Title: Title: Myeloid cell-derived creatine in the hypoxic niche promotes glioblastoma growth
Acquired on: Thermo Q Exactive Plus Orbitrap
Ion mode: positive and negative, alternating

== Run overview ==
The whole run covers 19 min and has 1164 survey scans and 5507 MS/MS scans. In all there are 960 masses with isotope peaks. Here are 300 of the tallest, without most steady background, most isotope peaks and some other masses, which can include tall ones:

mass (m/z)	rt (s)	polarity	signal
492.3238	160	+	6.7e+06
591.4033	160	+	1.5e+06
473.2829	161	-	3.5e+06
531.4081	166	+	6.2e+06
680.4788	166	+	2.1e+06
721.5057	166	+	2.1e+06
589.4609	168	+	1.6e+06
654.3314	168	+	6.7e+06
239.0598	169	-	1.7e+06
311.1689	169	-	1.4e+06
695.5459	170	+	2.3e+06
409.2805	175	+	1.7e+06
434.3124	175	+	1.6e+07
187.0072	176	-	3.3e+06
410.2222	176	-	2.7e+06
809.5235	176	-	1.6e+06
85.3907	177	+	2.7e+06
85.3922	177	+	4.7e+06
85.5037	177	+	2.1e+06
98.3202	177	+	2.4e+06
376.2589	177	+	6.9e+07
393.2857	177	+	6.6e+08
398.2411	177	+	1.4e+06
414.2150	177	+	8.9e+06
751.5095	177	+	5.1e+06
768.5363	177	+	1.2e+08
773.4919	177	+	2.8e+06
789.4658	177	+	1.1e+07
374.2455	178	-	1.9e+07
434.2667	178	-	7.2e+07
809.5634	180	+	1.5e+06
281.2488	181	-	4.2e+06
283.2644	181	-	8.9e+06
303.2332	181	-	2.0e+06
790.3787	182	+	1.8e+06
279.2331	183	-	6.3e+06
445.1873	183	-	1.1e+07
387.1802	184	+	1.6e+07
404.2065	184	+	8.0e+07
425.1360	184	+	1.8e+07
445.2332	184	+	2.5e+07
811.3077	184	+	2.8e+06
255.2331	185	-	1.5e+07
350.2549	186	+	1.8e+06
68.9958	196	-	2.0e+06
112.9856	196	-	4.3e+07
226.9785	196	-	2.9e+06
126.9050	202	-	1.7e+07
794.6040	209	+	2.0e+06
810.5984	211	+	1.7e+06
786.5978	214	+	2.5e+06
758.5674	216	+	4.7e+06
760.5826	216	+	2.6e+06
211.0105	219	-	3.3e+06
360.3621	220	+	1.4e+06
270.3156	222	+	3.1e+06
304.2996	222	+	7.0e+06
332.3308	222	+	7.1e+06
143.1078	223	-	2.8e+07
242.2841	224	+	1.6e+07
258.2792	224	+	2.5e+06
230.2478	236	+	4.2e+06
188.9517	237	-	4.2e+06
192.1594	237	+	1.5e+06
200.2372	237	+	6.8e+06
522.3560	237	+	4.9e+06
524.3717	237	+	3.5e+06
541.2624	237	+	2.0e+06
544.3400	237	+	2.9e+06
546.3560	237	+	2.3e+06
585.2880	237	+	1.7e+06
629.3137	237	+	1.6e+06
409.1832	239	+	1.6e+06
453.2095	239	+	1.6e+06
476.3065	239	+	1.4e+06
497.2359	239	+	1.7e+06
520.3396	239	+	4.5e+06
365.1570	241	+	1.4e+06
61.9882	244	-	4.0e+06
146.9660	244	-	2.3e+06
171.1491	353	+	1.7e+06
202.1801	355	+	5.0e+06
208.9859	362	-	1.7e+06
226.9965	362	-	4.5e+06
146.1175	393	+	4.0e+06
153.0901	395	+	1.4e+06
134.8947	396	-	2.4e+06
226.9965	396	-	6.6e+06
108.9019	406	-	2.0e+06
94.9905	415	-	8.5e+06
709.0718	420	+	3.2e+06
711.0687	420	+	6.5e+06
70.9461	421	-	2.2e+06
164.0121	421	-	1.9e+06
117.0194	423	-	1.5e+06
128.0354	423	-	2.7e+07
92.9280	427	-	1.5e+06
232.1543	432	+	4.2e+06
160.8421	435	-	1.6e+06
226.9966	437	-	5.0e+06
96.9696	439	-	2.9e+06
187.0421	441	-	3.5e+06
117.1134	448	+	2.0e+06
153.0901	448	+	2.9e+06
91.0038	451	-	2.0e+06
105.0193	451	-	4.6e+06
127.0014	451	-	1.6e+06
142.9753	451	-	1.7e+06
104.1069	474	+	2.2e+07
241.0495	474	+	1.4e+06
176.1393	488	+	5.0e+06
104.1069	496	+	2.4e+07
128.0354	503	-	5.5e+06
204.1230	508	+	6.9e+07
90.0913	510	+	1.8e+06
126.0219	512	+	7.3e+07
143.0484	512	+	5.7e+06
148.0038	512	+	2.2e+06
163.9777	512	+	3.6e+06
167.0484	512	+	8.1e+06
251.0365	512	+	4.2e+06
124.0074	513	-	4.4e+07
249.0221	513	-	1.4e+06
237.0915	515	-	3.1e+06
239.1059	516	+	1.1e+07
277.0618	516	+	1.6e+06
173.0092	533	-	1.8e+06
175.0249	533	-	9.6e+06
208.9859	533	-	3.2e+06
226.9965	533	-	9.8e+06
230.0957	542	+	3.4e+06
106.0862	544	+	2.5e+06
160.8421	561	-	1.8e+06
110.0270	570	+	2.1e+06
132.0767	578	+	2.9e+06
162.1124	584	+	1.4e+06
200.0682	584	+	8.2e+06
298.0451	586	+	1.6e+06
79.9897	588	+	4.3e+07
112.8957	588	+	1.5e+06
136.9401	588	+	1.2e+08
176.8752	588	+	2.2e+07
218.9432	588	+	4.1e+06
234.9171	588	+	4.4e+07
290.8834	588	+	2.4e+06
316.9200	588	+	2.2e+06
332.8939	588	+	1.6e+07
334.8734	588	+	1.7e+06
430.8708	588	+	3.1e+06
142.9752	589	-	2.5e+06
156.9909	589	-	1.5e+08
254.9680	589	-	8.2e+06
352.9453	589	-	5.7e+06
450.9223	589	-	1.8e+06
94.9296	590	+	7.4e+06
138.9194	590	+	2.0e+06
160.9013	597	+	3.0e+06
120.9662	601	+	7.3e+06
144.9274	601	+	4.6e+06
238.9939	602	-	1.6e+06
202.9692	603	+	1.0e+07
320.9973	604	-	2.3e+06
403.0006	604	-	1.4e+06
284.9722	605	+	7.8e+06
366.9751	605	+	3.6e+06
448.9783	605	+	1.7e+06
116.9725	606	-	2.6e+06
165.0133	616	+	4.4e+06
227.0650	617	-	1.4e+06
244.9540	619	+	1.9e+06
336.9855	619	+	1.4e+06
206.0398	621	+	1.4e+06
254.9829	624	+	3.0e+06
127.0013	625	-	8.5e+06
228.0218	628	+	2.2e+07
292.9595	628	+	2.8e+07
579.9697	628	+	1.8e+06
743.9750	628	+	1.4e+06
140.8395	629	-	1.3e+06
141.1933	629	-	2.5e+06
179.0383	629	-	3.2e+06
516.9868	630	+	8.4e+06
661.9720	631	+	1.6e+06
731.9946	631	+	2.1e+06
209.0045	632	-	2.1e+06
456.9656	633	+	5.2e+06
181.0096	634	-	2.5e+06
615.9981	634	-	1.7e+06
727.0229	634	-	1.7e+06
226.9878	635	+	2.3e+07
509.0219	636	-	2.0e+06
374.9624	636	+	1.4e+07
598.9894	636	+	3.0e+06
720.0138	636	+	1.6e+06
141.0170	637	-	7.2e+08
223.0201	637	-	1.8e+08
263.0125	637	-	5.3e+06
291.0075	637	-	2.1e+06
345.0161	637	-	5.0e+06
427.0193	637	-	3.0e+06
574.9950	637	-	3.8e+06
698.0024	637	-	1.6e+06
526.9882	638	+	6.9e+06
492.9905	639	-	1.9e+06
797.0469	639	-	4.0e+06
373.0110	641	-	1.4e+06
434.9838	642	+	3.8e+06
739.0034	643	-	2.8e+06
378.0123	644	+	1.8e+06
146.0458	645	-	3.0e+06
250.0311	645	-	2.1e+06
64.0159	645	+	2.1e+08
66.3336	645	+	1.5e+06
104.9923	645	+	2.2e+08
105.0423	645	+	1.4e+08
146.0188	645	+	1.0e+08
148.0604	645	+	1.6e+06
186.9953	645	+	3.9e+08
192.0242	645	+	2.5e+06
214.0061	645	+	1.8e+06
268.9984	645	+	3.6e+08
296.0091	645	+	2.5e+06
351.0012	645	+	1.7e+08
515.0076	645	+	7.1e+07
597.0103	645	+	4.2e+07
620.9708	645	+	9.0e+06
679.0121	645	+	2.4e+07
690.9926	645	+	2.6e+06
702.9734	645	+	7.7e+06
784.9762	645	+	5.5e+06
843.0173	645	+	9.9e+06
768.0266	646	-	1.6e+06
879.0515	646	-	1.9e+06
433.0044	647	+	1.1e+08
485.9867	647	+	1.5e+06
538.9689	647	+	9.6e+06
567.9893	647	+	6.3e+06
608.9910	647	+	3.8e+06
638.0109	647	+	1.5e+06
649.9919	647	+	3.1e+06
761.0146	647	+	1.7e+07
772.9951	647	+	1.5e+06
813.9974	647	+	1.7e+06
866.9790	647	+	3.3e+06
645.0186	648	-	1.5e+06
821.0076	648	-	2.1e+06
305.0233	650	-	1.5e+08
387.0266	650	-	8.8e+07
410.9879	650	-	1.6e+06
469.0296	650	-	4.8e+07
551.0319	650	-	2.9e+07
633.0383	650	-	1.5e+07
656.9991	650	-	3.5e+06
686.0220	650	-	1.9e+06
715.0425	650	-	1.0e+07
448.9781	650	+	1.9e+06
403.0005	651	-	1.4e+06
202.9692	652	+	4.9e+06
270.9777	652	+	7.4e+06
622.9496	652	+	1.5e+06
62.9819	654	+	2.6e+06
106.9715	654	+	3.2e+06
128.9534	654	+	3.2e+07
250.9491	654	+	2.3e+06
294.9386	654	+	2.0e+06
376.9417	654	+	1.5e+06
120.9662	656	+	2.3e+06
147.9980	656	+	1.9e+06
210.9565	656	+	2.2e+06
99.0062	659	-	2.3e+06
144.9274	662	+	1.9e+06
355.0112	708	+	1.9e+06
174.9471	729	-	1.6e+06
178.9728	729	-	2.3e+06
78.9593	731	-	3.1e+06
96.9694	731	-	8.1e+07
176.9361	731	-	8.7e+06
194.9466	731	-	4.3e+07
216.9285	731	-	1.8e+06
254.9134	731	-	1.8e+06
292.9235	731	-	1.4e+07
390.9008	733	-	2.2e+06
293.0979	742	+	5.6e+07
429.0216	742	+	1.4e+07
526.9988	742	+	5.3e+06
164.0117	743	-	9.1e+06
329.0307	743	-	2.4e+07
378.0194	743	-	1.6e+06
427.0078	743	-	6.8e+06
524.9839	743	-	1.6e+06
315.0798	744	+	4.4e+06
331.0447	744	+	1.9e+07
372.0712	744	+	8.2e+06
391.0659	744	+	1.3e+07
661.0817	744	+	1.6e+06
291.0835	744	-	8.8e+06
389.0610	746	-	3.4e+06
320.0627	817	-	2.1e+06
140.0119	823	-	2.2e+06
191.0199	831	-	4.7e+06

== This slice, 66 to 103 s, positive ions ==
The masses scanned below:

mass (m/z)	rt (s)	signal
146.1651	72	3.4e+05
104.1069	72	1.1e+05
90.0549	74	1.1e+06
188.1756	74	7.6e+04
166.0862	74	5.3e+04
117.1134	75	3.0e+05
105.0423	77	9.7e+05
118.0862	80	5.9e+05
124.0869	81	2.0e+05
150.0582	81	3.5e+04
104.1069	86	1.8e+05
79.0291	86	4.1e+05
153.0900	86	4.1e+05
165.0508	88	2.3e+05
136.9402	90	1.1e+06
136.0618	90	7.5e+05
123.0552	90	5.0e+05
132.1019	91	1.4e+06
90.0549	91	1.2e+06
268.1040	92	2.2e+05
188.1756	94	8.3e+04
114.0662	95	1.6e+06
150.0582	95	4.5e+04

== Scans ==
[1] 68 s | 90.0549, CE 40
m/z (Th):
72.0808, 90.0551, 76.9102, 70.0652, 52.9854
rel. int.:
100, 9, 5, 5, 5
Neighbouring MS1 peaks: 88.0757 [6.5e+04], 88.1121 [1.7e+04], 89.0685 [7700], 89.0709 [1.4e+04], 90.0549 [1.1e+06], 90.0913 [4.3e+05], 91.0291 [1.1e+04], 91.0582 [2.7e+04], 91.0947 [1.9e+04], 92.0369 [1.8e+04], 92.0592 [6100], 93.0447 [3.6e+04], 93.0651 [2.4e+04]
The ion is C3H8NO2+. Some main peaks are unassigned, so the spectrum may be mixed.

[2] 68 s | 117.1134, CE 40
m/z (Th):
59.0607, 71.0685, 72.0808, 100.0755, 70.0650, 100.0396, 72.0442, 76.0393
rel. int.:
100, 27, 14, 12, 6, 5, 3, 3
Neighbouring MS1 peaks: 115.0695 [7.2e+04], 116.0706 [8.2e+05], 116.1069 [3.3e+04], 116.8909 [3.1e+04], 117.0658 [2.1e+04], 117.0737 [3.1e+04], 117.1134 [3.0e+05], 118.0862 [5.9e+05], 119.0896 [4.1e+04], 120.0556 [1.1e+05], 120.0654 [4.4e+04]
The ion is C4H13N4+. Confidence 1.00.
Peaks:
m/z 59.0607 C2H7N2+ loss of C2H6N2

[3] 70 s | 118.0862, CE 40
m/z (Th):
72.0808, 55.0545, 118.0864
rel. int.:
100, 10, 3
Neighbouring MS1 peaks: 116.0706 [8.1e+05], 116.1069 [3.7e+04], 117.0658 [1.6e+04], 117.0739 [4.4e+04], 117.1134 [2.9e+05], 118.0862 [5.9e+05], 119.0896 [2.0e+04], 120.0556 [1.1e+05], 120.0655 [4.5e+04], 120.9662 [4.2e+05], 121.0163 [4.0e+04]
The ion is C5H12NO2+. Confidence 1.00. Likely class: Carboxylic acids and derivatives.
Peaks:
m/z 118.0864 C5H12NO2+ precursor
m/z 72.0808 C4H10N+ loss of CH2O2
m/z 55.0545 C4H7+ loss of CH5NO2

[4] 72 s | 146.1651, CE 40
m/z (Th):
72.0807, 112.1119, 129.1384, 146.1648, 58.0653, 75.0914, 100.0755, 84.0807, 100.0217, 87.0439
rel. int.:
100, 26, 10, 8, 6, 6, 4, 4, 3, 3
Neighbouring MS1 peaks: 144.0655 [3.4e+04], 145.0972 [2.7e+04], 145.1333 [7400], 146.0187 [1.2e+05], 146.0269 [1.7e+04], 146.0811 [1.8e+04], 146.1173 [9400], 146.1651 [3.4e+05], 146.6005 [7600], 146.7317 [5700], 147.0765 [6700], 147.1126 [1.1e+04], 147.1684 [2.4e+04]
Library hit: spermidine; C7H19N3; [M+H]+; NCCCCNCCCN.
Peaks:
m/z 146.1648 C7H20N3+ precursor
m/z 129.1384 C7H17N2+ loss of NH3
m/z 75.0914 C3H11N2+ loss of C4H9N
m/z 72.0807 C4H10N+ loss of C3H10N2
m/z 58.0653 C3H8N+ loss of C4H12N2

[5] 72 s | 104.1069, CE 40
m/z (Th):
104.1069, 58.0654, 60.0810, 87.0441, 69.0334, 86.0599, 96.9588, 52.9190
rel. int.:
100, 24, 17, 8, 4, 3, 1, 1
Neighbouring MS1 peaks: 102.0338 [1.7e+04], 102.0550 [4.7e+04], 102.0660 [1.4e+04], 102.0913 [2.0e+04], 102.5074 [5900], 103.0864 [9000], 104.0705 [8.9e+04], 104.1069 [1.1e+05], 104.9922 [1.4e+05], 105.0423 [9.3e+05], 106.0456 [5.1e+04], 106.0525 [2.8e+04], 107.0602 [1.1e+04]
Tentatively Choline, C[N+](C)(C)CCO or a related isomer (C5H14NO, [M]+). Confidence 0.59. Likely class: Organonitrogen compounds.
Peaks:
m/z 104.1069 C5H14NO+ precursor
m/z 60.0810 C3H10N+ loss of C2H4O
m/z 58.0654 C3H8N+ loss of C2H6O
Chance of each structure for C5H14NO [M]+:
Choline, C[N+](C)(C)CCO 44%
none of these 56%

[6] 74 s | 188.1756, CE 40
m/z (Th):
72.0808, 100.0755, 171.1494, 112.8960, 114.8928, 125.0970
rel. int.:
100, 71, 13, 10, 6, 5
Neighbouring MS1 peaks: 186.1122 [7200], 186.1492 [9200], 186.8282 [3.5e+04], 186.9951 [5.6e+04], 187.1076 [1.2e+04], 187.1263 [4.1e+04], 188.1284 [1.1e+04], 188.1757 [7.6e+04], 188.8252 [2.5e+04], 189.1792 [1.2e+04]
Tentatively N1-Acetylspermidine, CC(=O)NCCCNCCCCN or a related isomer (C9H21N3O, [M+H]+). Confidence 0.69.
Peaks:
m/z 171.1494 C9H19N2O+ loss of NH3
m/z 100.0755 C5H10NO+ loss of C4H12N2
m/z 72.0808 C4H10N+ loss of C5H12N2O
Chance of each structure for C9H21N3O [M+H]+:
N1-Acetylspermidine, CC(=O)NCCCNCCCCN 42%
none of these 58%

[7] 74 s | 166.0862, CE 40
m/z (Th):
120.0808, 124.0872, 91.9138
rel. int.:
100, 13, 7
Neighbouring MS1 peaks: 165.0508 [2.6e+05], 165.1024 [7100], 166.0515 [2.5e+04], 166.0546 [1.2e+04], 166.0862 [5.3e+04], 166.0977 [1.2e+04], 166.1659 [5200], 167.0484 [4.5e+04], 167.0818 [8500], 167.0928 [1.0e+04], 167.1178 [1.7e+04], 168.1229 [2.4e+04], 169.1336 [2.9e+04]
Ion C9H12NO2+, likely [M+H]+ of C9H11NO2; structure open. Confidence 0.90.
Peaks:
m/z 120.0808 C8H10N+ loss of CH2O2
Chance of each structure for C9H11NO2 [M+H]+:
Phenylalanine, NC(Cc1ccccc1)C(=O)O 11%
none of these 89%

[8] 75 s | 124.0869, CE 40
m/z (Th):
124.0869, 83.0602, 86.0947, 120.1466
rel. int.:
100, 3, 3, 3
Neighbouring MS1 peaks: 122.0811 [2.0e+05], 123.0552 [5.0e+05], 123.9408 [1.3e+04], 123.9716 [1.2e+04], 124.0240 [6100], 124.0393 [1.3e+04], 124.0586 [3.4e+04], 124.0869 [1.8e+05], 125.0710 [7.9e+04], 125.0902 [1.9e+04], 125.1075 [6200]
The ion is C6H10N3+.

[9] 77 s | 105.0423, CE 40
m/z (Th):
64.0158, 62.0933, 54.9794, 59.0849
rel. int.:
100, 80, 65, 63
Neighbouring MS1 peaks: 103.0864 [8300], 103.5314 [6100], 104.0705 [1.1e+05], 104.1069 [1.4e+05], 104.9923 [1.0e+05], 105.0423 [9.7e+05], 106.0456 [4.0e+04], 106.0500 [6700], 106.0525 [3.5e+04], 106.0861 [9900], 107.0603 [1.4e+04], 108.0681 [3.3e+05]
Best ion formula, uncertain: C4H6N2Na+. Some main peaks are unassigned, so the spectrum may be mixed.

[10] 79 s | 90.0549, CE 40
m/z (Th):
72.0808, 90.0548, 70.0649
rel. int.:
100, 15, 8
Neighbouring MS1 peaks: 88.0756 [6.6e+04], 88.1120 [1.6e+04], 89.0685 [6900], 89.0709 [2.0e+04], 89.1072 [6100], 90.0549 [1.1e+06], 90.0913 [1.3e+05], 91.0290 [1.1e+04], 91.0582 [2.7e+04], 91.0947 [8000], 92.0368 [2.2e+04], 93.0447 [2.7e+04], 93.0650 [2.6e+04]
The ion is C3H8NO2+. Some main peaks are unassigned, so the spectrum may be mixed.

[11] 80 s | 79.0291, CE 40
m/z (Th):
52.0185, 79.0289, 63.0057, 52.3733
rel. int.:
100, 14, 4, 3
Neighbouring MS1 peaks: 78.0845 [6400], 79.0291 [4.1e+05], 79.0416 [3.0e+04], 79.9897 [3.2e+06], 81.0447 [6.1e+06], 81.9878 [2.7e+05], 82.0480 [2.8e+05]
Ion C4H3N2+, likely [M+H]+ of C4H2N2; structure open. Confidence 0.89.
Peaks:
m/z 79.0289 C4H3N2+ precursor
m/z 52.0185 C3H2N+ loss of HCN

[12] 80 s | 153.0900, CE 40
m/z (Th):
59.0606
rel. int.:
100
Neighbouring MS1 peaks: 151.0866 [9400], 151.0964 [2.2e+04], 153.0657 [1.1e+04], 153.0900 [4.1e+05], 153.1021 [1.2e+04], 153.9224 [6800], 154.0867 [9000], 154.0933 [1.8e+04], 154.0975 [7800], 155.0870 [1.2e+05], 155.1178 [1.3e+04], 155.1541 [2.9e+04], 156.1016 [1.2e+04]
Fragments with one fitting formula: 59.0606 C2H7N2+. Candidate ion formulas, none certain: C4H14ClN4+, score 0.12.

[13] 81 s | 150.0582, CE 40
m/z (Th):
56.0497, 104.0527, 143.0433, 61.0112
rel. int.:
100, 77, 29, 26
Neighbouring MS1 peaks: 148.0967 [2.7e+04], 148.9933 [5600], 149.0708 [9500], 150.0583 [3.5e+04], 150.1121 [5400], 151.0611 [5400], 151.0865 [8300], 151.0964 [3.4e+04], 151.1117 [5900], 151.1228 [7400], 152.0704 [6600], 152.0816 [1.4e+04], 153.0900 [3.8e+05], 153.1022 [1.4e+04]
Ion C5H12NO2S+, likely [M+H]+ of C5H11NO2S; structure open. Confidence 0.92. Likely class: Carboxylic acids and derivatives.
Peaks:
m/z 104.0527 C4H10NS+ loss of CH2O2
m/z 61.0112 C2H5S+ loss of C3H7NO2
m/z 56.0497 C3H6N+ loss of C2H6O2S
Chance of each structure for C5H11NO2S [M+H]+:
Methionine, CSCCC(N)C(=O)O 48%
none of these 52%

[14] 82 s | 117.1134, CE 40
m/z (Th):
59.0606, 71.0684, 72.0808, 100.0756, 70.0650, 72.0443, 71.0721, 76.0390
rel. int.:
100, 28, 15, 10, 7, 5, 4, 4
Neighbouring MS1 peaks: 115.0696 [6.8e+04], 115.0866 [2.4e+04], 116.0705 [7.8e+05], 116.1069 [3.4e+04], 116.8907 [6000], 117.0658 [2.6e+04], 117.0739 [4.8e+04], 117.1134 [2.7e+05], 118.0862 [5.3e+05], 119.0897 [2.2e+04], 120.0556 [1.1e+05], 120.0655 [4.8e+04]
The ion is C4H13N4+. Confidence 1.00. Likely class: Organonitrogen compounds.
Peaks:
m/z 59.0606 C2H7N2+ loss of C2H6N2

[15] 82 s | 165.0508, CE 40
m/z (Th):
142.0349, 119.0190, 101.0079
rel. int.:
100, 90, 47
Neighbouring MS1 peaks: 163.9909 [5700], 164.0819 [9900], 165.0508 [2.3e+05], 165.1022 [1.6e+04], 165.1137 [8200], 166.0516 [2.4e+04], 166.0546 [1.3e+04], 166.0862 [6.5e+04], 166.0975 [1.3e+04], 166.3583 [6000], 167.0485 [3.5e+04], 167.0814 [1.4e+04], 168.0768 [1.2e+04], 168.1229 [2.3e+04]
Reads as magnesium adduct ion (MgC6H9N2O2+). Confidence 0.65.

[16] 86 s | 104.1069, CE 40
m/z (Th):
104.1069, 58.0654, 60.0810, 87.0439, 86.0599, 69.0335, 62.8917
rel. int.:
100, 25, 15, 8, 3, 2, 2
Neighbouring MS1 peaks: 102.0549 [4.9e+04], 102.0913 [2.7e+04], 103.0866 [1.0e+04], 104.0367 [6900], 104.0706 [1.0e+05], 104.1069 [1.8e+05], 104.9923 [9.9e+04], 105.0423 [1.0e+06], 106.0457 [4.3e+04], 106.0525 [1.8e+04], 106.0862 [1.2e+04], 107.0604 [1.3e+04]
Tentatively Choline, C[N+](C)(C)CCO (C5H14NO, [M]+). Confidence 0.59. Likely class: Organonitrogen compounds.
Peaks:
m/z 104.1069 C5H14NO+ precursor
m/z 60.0810 C3H10N+ loss of C2H4O
m/z 58.0654 C3H8N+ loss of C2H6O
Chance of each structure for C5H14NO [M]+:
Choline, C[N+](C)(C)CCO 59%
none of these 41%

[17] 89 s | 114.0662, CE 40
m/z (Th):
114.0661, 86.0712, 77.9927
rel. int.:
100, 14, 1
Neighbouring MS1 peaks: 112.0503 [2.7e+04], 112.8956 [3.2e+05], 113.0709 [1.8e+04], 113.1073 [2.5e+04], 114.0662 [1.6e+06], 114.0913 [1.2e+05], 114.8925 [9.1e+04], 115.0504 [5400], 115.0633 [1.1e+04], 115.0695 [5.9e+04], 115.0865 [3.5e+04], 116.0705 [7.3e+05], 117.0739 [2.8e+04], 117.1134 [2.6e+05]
Ion C4H8N3O+, likely [M+H]+ of C4H7N3O; structure open. A better scan would help confirm this. Confidence 0.83.
Peaks:
m/z 114.0661 C4H8N3O+ precursor
m/z 86.0712 C3H8N3+ loss of CO
Chance of each structure for C4H7N3O [M+H]+:
Creatinine, Cn1cc(O)nc1N 15%
none of these 85%

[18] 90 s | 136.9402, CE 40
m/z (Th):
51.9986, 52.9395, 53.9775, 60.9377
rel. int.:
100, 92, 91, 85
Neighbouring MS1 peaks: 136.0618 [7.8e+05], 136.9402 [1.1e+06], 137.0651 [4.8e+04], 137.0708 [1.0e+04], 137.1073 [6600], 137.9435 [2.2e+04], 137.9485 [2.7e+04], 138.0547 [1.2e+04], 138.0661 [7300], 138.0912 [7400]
Reads as inorganic or metal-containing ion. Confidence 0.65.

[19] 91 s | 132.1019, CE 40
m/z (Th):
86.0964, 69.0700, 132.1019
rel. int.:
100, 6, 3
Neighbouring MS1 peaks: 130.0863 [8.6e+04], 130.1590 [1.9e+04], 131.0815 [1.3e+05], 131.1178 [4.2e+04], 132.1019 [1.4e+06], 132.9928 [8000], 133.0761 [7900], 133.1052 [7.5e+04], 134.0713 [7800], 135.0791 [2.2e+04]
Ion C6H14NO2+, likely [M+H]+ of C6H13NO2; structure open. Confidence 0.88. Likely class: Carboxylic acids and derivatives.
Peaks:
m/z 132.1019 C6H14NO2+ precursor
m/z 86.0964 C5H12N+ loss of CH2O2
m/z 69.0700 C5H9+ loss of CH5NO2
Chance of each structure for C6H13NO2 [M+H]+:
Leucine, CC(C)CC(N)C(=O)O 36%
Norleucine, CCCCC(N)C(=O)O 4%
none of these 60%

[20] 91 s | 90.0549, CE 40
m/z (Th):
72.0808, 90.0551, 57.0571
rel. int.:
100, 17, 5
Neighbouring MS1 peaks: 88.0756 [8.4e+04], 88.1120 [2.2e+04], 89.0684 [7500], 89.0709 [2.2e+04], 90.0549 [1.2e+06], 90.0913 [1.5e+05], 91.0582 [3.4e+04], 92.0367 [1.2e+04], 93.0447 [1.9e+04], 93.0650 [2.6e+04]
The ion is C3H8NO2+. Some main peaks are unassigned, so the spectrum may be mixed.

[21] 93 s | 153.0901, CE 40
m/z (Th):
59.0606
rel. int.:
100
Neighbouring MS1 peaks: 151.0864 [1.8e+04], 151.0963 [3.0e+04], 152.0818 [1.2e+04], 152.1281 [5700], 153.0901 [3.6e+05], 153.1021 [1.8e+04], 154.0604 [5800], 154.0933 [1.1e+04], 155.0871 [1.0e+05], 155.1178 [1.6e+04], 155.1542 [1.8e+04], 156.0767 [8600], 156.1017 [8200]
Fragments with one fitting formula: 59.0606 C2H7N2+. Candidate ion formulas, none certain: C4H14ClN4+, score 0.21.

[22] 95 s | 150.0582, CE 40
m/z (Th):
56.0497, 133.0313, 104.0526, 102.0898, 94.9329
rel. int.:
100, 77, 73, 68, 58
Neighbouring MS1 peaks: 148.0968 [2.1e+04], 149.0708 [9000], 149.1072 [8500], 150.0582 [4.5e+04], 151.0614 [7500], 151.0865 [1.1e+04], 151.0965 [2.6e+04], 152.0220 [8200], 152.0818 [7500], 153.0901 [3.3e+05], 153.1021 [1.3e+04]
Tentatively Methionine, CSCCC(N)C(=O)O or a related isomer (C5H11NO2S, [M+H]+). Confidence 0.52. Likely class: Carboxylic acids and derivatives.
Peaks:
m/z 133.0313 C5H9O2S+ loss of NH3
m/z 104.0526 C4H10NS+ loss of CH2O2
m/z 56.0497 C3H6N+ loss of C2H6O2S
Chance of each structure for C5H11NO2S [M+H]+:
Methionine, CSCCC(N)C(=O)O 48%
none of these 52%

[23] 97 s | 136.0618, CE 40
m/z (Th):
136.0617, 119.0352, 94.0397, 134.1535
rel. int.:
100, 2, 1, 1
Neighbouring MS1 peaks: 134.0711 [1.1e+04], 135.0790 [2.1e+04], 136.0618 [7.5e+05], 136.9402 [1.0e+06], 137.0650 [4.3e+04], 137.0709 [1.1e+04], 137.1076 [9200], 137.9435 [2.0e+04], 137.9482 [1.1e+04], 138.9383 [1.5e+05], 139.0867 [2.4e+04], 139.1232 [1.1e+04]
The ion is C5H6N5+. Confidence 1.00.
Peaks:
m/z 136.0617 C5H6N5+ precursor
m/z 119.0352 C5H3N4+ loss of NH3
m/z 94.0397 C4H4N3+ loss of CH2N2

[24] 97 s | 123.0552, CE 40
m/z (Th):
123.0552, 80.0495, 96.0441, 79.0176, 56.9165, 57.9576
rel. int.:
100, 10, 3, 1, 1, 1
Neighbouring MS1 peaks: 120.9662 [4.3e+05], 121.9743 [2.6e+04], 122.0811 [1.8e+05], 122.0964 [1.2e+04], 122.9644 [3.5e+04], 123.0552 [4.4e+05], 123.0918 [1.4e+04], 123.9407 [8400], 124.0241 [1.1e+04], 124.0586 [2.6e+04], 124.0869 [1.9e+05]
Ion C6H7N2O+, likely [M+H]+ of C6H6N2O; structure open. Confidence 0.96.
Peaks:
m/z 123.0552 C6H7N2O+ precursor
m/z 96.0441 C5H6NO+ loss of HCN
m/z 80.0495 C5H6N+ loss of HNCO
m/z 79.0176 C5H3O+ loss of CH4N2
Chance of each structure for C6H6N2O [M+H]+:
Nicotinamide, NC(=O)c1cccnc1 48%
Isonicotinamide, NC(=O)c1ccncc1 35%
none of these 17%

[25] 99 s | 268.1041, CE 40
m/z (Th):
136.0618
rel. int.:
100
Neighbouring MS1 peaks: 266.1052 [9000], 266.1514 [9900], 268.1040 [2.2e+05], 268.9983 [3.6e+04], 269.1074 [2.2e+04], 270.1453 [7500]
The ion is C10H14N5O4+. Confidence 0.99.
Peaks:
m/z 136.0618 C5H6N5+ loss of C5H8O4
Chance of each structure for C10H13N5O4 [M+H]+:
2-(hydroxymethyl)-5-(2-imino-1H-purin-9-yl)oxolane-3,4-diol, N=c1nc2c(c[nH]1)ncn2C1OC(CO)C(O)C1O 14%
Adenosine, Nc1ncnc2c1ncn2C1OC(CO)C(O)C1O 7%
2-(6-aminopurin-9-yl)oxane-3,4,5-triol, Nc1ncnc2c1ncn2C1OCC(O)C(O)C1O 5%
Nc1nncc2c1ncn2C1OC(CO)C(O)C1O 4%
none of these 70%

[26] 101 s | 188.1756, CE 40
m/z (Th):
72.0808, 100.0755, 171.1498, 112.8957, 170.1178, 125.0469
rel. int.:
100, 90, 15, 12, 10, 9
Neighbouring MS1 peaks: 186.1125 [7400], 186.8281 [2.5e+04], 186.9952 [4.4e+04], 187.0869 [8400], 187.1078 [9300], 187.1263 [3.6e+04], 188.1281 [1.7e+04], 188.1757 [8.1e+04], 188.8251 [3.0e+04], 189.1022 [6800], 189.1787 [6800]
Tentatively N8-Acetylspermidine, CC(=O)NCCCCNCCCN or a related isomer (C9H21N3O, [M+H]+). Confidence 0.70.
Peaks:
m/z 171.1498 C9H19N2O+ loss of NH3
m/z 100.0755 C5H10NO+ loss of C4H12N2
m/z 72.0808 C4H10N+ loss of C5H12N2O

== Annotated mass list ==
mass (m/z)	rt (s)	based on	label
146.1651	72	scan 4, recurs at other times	putatively spermidine, C7H19N3 [M+H]+ (perhaps background, or a peak's tail)
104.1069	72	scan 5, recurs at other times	tentatively Choline or an isomer, C5H14NO [M]+ (perhaps background, or a peak's tail)
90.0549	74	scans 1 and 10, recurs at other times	probably C3H8NO2+ (the spectrum may be mixed) (perhaps background, or a peak's tail)
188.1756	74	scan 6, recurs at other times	tentatively N1-Acetylspermidine or an isomer, C9H21N3O [M+H]+ (perhaps background, or a peak's tail)
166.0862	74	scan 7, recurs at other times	probably C9H11NO2 [M+H]+ (perhaps background, or a peak's tail)
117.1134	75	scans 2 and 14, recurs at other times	C4H13N4+ (perhaps background, or a peak's tail)
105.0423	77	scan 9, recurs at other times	tentatively C4H6N2Na+ (the spectrum may be mixed) (perhaps background, or a peak's tail)
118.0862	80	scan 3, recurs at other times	C5H12NO2+ (perhaps background, or a peak's tail)
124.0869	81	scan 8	probably C6H10N3+
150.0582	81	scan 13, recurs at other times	probably C5H11NO2S [M+H]+ (perhaps background, or a peak's tail)
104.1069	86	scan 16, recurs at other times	tentatively Choline, C5H14NO [M]+ (perhaps background, or a peak's tail)
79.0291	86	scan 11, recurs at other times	probably C4H2N2 [M+H]+ (perhaps background, or a peak's tail)
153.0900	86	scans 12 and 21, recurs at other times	unassigned (perhaps background, or a peak's tail)
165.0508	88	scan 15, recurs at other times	probably a magnesium adduct ion (perhaps background, or a peak's tail)
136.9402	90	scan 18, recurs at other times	probably an inorganic or metal-containing ion (perhaps background, or a peak's tail)
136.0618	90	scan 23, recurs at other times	C5H6N5+ (perhaps background, or a peak's tail)
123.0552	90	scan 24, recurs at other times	probably C6H6N2O [M+H]+ (perhaps background, or a peak's tail)
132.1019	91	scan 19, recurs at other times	probably C6H13NO2 [M+H]+ (perhaps background, or a peak's tail)
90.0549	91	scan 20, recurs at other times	probably C3H8NO2+ (the spectrum may be mixed) (perhaps background, or a peak's tail)
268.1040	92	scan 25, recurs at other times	C10H14N5O4+ (perhaps background, or a peak's tail)
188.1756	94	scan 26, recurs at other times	tentatively N8-Acetylspermidine or an isomer, C9H21N3O [M+H]+ (perhaps background, or a peak's tail)
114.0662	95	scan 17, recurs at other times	probably C4H7N3O [M+H]+ (perhaps background, or a peak's tail)
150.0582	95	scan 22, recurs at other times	tentatively Methionine or an isomer, C5H11NO2S [M+H]+ (perhaps background, or a peak's tail)